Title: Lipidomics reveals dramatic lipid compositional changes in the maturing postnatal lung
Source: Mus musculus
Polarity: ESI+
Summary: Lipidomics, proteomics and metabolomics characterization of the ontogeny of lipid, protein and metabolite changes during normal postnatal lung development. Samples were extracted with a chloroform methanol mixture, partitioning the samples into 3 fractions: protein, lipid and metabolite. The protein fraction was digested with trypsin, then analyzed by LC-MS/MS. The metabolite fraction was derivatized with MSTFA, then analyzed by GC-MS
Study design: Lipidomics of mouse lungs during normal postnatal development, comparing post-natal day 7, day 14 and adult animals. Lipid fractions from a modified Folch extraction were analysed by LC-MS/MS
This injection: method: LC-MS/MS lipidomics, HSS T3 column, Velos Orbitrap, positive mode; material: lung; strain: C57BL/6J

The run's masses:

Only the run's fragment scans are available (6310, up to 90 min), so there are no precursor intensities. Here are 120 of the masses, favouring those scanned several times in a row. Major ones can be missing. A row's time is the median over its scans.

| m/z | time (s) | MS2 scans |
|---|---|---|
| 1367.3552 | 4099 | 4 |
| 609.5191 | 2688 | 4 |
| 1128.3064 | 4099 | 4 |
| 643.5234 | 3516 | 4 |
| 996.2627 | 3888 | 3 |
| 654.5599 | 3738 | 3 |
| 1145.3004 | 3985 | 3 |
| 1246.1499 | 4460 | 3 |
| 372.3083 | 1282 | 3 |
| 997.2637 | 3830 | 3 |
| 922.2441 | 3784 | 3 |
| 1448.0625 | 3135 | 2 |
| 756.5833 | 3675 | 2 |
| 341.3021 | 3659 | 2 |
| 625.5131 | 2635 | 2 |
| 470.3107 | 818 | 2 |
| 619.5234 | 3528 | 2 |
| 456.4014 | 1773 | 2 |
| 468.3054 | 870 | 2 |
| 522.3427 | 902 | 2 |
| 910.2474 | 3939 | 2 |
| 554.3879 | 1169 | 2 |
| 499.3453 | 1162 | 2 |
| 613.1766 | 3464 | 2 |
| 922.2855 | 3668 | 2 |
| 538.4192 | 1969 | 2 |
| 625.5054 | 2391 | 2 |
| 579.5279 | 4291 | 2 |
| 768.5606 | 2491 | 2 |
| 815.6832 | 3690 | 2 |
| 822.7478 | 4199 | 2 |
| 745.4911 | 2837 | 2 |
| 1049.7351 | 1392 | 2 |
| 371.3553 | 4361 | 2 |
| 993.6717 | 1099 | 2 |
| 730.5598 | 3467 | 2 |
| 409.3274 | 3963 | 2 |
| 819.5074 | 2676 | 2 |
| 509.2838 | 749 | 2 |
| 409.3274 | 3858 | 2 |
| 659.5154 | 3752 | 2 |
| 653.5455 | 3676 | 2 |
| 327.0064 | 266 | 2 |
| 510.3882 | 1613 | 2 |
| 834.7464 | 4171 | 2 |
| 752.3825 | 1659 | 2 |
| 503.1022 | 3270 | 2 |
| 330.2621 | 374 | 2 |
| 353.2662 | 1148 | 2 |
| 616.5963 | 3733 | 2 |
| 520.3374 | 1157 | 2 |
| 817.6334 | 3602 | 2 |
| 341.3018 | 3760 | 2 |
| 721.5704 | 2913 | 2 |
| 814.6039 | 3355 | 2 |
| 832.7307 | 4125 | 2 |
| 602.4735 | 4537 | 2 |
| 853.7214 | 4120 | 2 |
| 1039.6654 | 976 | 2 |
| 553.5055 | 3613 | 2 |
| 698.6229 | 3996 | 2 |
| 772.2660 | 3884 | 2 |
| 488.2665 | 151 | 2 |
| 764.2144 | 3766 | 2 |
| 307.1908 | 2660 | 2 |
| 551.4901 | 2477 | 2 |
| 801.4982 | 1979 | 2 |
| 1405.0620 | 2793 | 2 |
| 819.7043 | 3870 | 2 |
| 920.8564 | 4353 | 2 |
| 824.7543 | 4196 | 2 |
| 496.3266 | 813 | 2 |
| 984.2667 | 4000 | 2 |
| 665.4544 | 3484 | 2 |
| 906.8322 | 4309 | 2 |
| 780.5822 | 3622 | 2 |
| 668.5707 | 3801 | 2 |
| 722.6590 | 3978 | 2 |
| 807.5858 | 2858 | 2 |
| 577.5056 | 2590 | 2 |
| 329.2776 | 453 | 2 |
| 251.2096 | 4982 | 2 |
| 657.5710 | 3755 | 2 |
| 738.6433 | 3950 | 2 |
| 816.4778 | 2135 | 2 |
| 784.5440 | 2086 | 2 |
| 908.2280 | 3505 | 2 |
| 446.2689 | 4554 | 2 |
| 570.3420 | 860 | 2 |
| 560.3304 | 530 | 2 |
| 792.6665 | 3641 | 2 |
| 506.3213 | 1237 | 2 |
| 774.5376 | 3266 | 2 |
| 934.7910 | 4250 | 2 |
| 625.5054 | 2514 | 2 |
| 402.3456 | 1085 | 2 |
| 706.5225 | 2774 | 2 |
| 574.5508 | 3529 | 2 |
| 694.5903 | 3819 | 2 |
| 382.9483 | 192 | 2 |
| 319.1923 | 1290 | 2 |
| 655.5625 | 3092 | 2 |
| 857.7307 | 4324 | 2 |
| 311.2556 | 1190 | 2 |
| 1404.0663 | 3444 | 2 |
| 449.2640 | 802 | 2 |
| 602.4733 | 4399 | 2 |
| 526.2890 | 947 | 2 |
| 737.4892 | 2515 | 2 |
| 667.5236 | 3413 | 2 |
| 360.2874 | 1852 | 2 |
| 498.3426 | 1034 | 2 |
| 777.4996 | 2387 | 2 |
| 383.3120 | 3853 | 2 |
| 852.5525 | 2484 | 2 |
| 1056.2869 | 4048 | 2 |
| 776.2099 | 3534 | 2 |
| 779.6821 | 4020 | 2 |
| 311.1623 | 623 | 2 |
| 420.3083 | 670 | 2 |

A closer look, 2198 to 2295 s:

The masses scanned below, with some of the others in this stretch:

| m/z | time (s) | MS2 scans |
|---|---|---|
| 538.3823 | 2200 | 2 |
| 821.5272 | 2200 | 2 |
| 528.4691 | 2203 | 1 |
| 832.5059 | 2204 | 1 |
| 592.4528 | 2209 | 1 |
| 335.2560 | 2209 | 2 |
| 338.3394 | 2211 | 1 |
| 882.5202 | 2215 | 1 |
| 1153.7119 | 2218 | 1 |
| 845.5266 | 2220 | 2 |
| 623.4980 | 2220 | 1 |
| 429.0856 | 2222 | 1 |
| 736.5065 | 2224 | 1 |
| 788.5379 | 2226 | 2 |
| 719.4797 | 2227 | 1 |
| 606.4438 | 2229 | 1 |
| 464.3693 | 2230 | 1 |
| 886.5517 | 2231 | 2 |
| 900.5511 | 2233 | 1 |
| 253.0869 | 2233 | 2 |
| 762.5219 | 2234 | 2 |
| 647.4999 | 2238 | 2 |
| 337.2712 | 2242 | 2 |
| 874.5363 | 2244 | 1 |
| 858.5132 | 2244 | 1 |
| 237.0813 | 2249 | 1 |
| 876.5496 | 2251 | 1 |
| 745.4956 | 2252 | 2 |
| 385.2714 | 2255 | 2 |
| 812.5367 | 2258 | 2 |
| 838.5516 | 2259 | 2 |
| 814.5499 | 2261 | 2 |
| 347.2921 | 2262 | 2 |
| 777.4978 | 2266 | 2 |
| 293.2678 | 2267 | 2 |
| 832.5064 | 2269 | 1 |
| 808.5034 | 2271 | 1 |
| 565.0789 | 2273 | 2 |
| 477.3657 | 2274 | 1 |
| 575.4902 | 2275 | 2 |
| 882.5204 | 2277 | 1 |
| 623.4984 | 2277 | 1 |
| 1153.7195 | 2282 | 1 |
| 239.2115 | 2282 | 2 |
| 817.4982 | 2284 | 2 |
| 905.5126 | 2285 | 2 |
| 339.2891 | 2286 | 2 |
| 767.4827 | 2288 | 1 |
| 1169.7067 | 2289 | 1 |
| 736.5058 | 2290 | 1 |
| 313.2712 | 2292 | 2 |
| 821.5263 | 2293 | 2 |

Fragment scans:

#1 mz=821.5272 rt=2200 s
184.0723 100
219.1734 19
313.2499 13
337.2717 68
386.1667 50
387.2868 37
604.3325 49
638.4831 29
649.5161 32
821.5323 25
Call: No annotation.

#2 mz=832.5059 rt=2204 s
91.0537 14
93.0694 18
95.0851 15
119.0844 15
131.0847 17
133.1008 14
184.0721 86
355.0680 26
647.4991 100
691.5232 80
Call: Fragments are those of a phosphatidylserine. Mass fits PS 40:8, C46H74NO10P, as [M+H]+.
Peak assignments:
691.5232 C45H71O5+ (CH4NO5P lost)
355.0680 C18H13NO7+•
133.1008 C10H13+
131.0847 C10H11+
119.0844 C9H11+
95.0851 C7H11+
93.0694 C7H9+
91.0537 C7H7+

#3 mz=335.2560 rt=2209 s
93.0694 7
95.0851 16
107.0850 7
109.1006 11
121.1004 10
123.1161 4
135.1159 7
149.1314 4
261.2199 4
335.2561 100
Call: Tentative composition C21H35O3+. This spectrum alone may not be enough to confirm it.
Peak assignments:
335.2561 C21H35O3+ precursor
261.2199 C18H29O+ (C3H6O2 lost)
149.1314 C11H17+ (C10H18O3 lost)
135.1159 C10H15+
123.1161 C9H15+
121.1004 C9H13+
109.1006 C8H13+
107.0850 C8H11+
95.0851 C7H11+
93.0694 C7H9+

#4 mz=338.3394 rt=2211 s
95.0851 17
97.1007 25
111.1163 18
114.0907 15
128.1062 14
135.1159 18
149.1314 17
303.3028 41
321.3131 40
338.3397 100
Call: Ion C22H44NO+, likely [M+H]+ of C22H43NO; structure open. Class: Fatty Acyls.
Peak assignments:
338.3397 C22H44NO+ precursor
321.3131 C22H41O+ (NH3 lost)
303.3028 C22H39+ (H2O + NH3 lost)
149.1314 C11H17+
135.1159 C10H15+
128.1062 C7H14NO+
114.0907 C6H12NO+
111.1163 C8H15+
97.1007 C7H13+
95.0851 C7H11+

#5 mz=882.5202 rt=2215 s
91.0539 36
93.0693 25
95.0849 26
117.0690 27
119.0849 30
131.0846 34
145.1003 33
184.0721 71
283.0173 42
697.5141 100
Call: PS 44:11, C50H76NO10P, [M+H]+; phosphatidylserine by its class-specific fragments.
Peak assignments:
145.1003 C11H13+
131.0846 C10H11+
119.0849 C9H11+
117.0690 C9H9+
95.0849 C7H11+
93.0693 C7H9+
91.0539 C7H7+

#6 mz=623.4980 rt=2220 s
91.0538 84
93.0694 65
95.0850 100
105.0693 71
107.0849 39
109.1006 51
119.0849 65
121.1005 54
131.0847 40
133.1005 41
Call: Ion C41H67O4+, likely [M+H-H2O]+ of C41H68O5; structure open. Class: Glycerolipids.
Peak assignments:
133.1005 C10H13+
131.0847 C10H11+
121.1005 C9H13+
119.0849 C9H11+
109.1006 C8H13+
107.0849 C8H11+
105.0693 C8H9+
95.0850 C7H11+
93.0694 C7H9+
91.0538 C7H7+

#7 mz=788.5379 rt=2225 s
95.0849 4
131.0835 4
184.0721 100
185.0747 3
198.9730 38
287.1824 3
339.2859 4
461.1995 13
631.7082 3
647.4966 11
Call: Ion C42H79NO10P+, likely [M+H]+ of C42H78NO10P; structure open. Class: Glycerophospholipids.
Peak assignments:
647.4966 C36H72O7P+ (C6H7NO3 lost)
184.0721 C5H15NO4P+
95.0849 C7H11+

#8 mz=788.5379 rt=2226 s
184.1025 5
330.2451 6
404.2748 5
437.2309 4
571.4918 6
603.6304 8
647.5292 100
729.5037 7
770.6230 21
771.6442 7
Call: Tentative composition C42H79NO10P+.

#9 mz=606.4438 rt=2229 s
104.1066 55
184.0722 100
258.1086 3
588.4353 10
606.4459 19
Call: lysophosphatidylcholine; LPC 24:1; C32H64NO7P; [M+H]+. Double-bond position and branching are not determined.
Peak assignments:
606.4459 C32H65NO7P+ precursor
588.4353 C32H63NO6P+ (H2O lost)
184.0722 C5H15NO4P+
104.1066 C5H14NO+

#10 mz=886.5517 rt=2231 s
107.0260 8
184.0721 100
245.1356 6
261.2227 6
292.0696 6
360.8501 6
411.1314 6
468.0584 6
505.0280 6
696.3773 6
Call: Tentative composition C50H81NO10P+.
Peak assignments:
411.1314 C23H24O5P+
184.0721 C5H15NO4P+

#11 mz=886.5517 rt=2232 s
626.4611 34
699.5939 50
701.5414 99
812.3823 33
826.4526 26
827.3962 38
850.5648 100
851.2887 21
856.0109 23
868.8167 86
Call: Fragments are those of a phosphatidylserine. Mass fits PS 44:9, C50H80NO10P, as [M+H]+.

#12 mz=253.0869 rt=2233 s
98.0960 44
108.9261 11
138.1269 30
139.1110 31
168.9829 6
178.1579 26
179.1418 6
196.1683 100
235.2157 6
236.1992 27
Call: Low-mass fragments fit 139.1110 C9H15O+.

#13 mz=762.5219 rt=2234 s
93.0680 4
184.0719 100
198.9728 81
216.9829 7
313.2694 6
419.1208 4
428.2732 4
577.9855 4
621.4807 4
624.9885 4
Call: Likely the lipid PS 34:1 (C40H76NO10P, [M+H]+).
Peak assignments:
621.4807 C34H70O7P+ (C6H7NO3 lost)
184.0719 C5H15NO4P+

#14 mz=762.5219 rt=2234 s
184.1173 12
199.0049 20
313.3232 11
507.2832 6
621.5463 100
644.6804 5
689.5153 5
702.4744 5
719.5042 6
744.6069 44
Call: The ion is C40H77NO10P+. A better scan would help confirm this.

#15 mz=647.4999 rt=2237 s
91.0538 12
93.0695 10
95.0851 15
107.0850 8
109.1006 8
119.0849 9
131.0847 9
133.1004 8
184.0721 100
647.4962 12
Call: Tentative formulas, best first: C43H67O4+ 0.21. Low-mass fragments fit 133.1004 C10H13+, 131.0847 C10H11+, 119.0849 C9H11+, 109.1006 C8H13+, 107.0850 C8H11+, 95.0851 C7H11+, 93.0695 C7H9+, 91.0538 C7H7+.

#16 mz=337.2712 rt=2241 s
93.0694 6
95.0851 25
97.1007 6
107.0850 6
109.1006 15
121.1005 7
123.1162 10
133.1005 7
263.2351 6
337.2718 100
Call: The ion is C21H37O3+.
Peak assignments:
337.2718 C21H37O3+ precursor
263.2351 C18H31O+ (C3H6O2 lost)
133.1005 C10H13+
123.1162 C9H15+
121.1005 C9H13+
109.1006 C8H13+
107.0850 C8H11+
97.1007 C7H13+
95.0851 C7H11+
93.0694 C7H9+

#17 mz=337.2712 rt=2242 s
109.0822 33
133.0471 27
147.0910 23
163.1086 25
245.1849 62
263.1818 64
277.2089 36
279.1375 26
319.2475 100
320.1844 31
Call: Tentative composition C21H37O3+. Some main peaks are unassigned, so the spectrum may be mixed.

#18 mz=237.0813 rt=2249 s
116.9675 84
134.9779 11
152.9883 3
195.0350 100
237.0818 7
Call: Likely inorganic or metal-containing ion.

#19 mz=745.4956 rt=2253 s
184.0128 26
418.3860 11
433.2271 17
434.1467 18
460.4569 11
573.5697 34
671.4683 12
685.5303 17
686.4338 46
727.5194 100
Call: Tentative composition C40H74O10P+. This ion alone may not settle the call. Some main peaks are unassigned, so the spectrum may be mixed.

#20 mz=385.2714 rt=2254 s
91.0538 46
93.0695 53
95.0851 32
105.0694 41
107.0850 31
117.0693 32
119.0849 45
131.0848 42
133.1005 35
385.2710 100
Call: Low-mass fragments fit 133.1005 C10H13+, 131.0848 C10H11+, 119.0849 C9H11+, 117.0693 C9H9+, 107.0850 C8H11+, 105.0694 C8H9+, 95.0851 C7H11+, 93.0695 C7H9+, 91.0538 C7H7+.

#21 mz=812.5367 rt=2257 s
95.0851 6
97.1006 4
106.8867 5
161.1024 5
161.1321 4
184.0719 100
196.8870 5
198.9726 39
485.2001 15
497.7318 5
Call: Tentative composition C44H79NO10P+.
Peak assignments:
184.0719 C5H15NO4P+
161.1321 C12H17+
97.1006 C7H13+
95.0851 C7H11+

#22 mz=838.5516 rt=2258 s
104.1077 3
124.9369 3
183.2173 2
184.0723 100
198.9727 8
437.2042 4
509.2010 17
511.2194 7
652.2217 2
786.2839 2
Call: Tentatively the lipid PC 38:6;O2 (C46H80NO10P, [M+H]+).
Peak assignments:
437.2042 C23H34O6P+
184.0723 C5H15NO4P+

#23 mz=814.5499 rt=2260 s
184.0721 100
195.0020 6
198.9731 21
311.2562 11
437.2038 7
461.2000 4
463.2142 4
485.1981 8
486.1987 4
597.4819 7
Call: Likely the lipid PC 36:4;O2 (C44H80NO10P, [M+H]+).
Peak assignments:
311.2562 C19H35O3+
184.0721 C5H15NO4P+

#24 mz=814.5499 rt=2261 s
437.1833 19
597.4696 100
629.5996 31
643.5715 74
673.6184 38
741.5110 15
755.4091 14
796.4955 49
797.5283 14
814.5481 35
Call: Tentatively the lipid PC 36:4;O2 (C44H80NO10P, [M+H]+). A better scan would help confirm this.
Peak assignments:
814.5481 C44H81NO10P+ precursor
797.5283 C44H78O10P+ (NH3 lost)
597.4696 C35H65O7+
437.1833 C26H30O4P+

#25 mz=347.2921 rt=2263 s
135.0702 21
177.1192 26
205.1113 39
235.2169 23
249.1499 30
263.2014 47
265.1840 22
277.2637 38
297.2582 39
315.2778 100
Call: Tentative composition C23H39O2+. Some main peaks are unassigned, so the spectrum may be mixed.

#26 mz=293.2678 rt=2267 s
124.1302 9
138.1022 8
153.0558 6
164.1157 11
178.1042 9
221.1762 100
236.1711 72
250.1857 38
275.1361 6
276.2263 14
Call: The ion is C17H33N4+. A better scan would help confirm this. Some main peaks are unassigned, so the spectrum may be mixed.

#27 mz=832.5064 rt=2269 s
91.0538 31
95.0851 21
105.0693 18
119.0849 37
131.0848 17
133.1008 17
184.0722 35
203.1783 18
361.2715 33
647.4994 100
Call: phosphatidylserine; PS 40:8; C46H74NO10P; [M+H]+. Only the total of carbons and double bonds is known.
Peak assignments:
361.2715 C23H37O3+
203.1783 C15H23+
133.1008 C10H13+
131.0848 C10H11+
119.0849 C9H11+
105.0693 C8H9+
95.0851 C7H11+
91.0538 C7H7+

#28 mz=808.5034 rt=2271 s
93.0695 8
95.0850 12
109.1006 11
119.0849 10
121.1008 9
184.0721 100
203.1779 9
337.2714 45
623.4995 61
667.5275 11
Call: Level 3: PS 38:6 | C44H74NO10P | [M+H]+. Only the total of carbons and double bonds is known.
Peak assignments:
667.5275 C43H71O5+ (CH4NO5P lost)
337.2714 C21H37O3+
203.1779 C15H23+
121.1008 C9H13+
119.0849 C9H11+
109.1006 C8H13+
95.0850 C7H11+
93.0695 C7H9+

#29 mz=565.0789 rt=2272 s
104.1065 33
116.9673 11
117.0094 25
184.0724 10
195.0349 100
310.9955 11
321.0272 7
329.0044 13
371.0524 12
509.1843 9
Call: Tentative formulas, best first: C16H27N2O16P2+ 0.16. Low-mass fragments fit 104.1065 C5H14NO+.

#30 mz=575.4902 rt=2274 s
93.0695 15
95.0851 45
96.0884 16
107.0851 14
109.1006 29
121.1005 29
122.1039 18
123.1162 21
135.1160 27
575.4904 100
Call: Low-mass fragments fit 135.1160 C10H15+, 123.1162 C9H15+, 121.1005 C9H13+, 109.1006 C8H13+, 107.0851 C8H11+, 95.0851 C7H11+, 93.0695 C7H9+.

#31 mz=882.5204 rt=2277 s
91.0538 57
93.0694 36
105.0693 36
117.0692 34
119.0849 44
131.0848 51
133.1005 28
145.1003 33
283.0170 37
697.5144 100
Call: Fragments are those of a phosphatidylserine. Mass fits PS 44:11, C50H76NO10P, as [M+H]+. Only the total of carbons and double bonds is known.
Peak assignments:
145.1003 C11H13+
133.1005 C10H13+
131.0848 C10H11+
119.0849 C9H11+
117.0692 C9H9+
105.0693 C8H9+
93.0694 C7H9+
91.0538 C7H7+

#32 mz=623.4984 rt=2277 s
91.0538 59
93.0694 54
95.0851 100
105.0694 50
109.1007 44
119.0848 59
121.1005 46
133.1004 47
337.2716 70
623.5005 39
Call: Ion C41H67O4+, likely [M+H-H2O]+ of C41H68O5; structure open. Class: Glycerolipids.
Peak assignments:
623.5005 C41H67O4+ precursor
337.2716 C21H37O3+
133.1004 C10H13+
121.1005 C9H13+
119.0848 C9H11+
109.1007 C8H13+
105.0694 C8H9+
95.0851 C7H11+
93.0694 C7H9+
91.0538 C7H7+

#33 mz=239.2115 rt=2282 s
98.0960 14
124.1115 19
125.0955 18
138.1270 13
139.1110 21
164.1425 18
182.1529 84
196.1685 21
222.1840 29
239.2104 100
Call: Ion C14H27N2O+, likely [M+H]+ of C14H26N2O; structure open.
Peak assignments:
239.2104 C14H27N2O+ precursor
222.1840 C14H24NO+ (NH3 lost)
196.1685 C12H22NO+ (C2H5N lost)
182.1529 C11H20NO+ (C3H7N lost)
164.1425 C11H18N+ (C3H9NO lost)
139.1110 C9H15O+ (C5H12N2 lost)
138.1270 C9H16N+ (C5H11NO lost)
125.0955 C8H13O+ (C6H14N2 lost)
124.1115 C8H14N+ (C6H13NO lost)
98.0960 C6H12N+ (C8H15NO lost)

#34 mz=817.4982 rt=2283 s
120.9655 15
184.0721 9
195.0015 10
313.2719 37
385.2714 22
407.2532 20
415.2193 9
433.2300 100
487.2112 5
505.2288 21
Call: Tentative composition C44H75NaO10P+.
Peak assignments:
505.2288 C25H39NaO7P+
433.2300 C19H39NaO7P+
415.2193 C19H37NaO6P+
385.2714 C25H37O3+
313.2719 C19H37O3+
195.0015 C3H9NaO6P+

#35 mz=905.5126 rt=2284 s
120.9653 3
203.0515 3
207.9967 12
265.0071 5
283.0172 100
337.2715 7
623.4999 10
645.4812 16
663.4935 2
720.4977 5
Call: Ion C47H79NaO13P+, likely [M+Na]+ of C47H79O13P; structure open. Class: Glycerophospholipids.
Peak assignments:
337.2715 C21H37O3+
283.0172 C6H13NaO9P+
265.0071 C6H11NaO8P+

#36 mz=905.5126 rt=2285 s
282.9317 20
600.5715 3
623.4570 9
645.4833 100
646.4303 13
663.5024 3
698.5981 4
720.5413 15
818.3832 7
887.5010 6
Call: Tentatively the lipid PI 40:9 (C49H77O13P, [M+H]+).
Peak assignments:
887.5010 C49H76O12P+ (H2O lost)
646.4303 C38H63O6P+•
623.4570 C40H64O3P+

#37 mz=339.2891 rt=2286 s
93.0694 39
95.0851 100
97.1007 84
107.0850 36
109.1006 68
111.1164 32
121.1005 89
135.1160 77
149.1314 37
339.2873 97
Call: Ion C21H39O3+, likely [M+H-H2O]+ of C21H40O4; structure open.
Peak assignments:
339.2873 C21H39O3+ precursor
149.1314 C11H17+ (C10H22O3 lost)
135.1160 C10H15+
121.1005 C9H13+
111.1164 C8H15+
109.1006 C8H13+
107.0850 C8H11+
97.1007 C7H13+
95.0851 C7H11+
93.0694 C7H9+

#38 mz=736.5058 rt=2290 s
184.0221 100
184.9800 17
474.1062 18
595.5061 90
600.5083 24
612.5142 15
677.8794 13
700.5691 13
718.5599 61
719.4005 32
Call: Tentatively the lipid PS 32:0 (C38H74NO10P, [M+H]+).
Peak assignments:
612.5142 C36H70NO6+ (C2H5O4P lost)
600.5083 C35H71NO4P+ (C3H4O6 lost)
184.0221 C7H6NO5+

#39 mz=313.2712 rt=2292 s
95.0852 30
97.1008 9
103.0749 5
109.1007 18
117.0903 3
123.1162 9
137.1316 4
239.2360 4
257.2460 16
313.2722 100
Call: Likely the lipid MG 16:0 (C19H38O4, [M+H-H2O]+).
Peak assignments:
313.2722 C19H37O3+ precursor
257.2460 C16H33O2+ (C3H4O lost)
239.2360 C16H31O+ (C3H6O2 lost)
137.1316 C10H17+ (C9H20O3 lost)
123.1162 C9H15+ (C10H22O3 lost)
117.0903 C6H13O2+ (C13H24O lost)
109.1007 C8H13+
103.0749 C5H11O2+
97.1008 C7H13+
95.0852 C7H11+

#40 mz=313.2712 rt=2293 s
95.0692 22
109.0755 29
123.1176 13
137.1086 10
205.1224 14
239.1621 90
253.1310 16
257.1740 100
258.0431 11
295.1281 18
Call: The ion is C19H37O3+. A better scan would help confirm this. Some main peaks are unassigned, so the spectrum may be mixed.

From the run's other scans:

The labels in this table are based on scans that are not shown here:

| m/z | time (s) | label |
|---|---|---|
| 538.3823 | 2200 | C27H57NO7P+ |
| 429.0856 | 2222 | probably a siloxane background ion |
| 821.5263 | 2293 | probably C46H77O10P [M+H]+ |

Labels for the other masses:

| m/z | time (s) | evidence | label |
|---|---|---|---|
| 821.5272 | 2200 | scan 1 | no label |
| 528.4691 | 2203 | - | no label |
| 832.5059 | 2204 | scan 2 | PS 40:8, C46H74NO10P [M+H]+ |
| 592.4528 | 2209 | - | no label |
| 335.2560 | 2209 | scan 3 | tentatively C21H35O3+ |
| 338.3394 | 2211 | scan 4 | probably C22H43NO [M+H]+ |
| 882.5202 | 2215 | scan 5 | PS 44:11, C50H76NO10P [M+H]+ |
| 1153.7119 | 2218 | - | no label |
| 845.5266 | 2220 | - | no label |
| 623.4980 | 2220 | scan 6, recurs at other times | probably C41H68O5 [M+H-H2O]+ (perhaps background, or a peak's tail) |
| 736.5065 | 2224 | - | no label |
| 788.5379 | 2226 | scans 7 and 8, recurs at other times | probably C42H78NO10P [M+H]+ (perhaps background, or a peak's tail) |
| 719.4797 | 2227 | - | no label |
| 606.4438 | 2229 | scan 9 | LPC 24:1, C32H64NO7P [M+H]+ |
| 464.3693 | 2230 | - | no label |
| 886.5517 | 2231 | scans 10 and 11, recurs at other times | PS 44:9, C50H80NO10P [M+H]+ (perhaps background, or a peak's tail) |
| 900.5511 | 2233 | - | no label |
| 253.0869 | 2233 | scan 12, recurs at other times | no label (perhaps background, or a peak's tail) |
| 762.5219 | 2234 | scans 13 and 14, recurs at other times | likely PS 34:1, C40H76NO10P [M+H]+ (perhaps background, or a peak's tail) |
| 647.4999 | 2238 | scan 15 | no label |
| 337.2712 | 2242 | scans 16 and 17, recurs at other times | C21H37O3+ (perhaps background, or a peak's tail) |
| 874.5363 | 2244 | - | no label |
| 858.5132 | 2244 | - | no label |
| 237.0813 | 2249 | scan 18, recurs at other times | probably an inorganic or metal-containing ion (perhaps background, or a peak's tail) |
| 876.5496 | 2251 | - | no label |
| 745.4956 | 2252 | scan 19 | tentatively C40H74O10P+ (the spectrum may be mixed) |
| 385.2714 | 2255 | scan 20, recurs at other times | no label (perhaps background, or a peak's tail) |
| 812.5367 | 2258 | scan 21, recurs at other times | tentatively C44H79NO10P+ (perhaps background, or a peak's tail) |
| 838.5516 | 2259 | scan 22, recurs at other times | tentatively PC 38:6;O2, C46H80NO10P [M+H]+ (perhaps background, or a peak's tail) |
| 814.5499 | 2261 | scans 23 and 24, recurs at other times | likely PC 36:4;O2, C44H80NO10P [M+H]+ (perhaps background, or a peak's tail) |
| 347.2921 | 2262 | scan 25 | tentatively C23H39O2+ (the spectrum may be mixed) |
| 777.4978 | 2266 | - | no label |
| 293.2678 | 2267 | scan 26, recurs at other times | probably C17H33N4+ (the spectrum may be mixed) (perhaps background, or a peak's tail) |
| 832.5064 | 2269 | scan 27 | PS 40:8, C46H74NO10P [M+H]+ |
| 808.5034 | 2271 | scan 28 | PS 38:6, C44H74NO10P [M+H]+ |
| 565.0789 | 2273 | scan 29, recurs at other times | no label (perhaps background, or a peak's tail) |
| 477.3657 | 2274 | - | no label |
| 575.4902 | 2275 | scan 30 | no label |
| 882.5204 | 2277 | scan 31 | PS 44:11, C50H76NO10P [M+H]+ |
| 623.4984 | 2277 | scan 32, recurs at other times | probably C41H68O5 [M+H-H2O]+ (perhaps background, or a peak's tail) |
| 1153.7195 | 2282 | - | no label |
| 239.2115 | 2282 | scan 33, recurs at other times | probably C14H26N2O [M+H]+ (perhaps background, or a peak's tail) |
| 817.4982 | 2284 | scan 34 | tentatively C44H75NaO10P+ |
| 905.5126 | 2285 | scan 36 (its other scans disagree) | tentatively PI 40:9, C49H77O13P [M+H]+ |
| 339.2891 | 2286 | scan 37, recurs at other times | probably C21H40O4 [M+H-H2O]+ (perhaps background, or a peak's tail) |
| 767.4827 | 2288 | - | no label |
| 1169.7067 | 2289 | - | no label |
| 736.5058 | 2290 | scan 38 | tentatively PS 32:0, C38H74NO10P [M+H]+ |
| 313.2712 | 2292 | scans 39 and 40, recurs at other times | likely MG 16:0, C19H38O4 [M+H-H2O]+ (perhaps background, or a peak's tail) |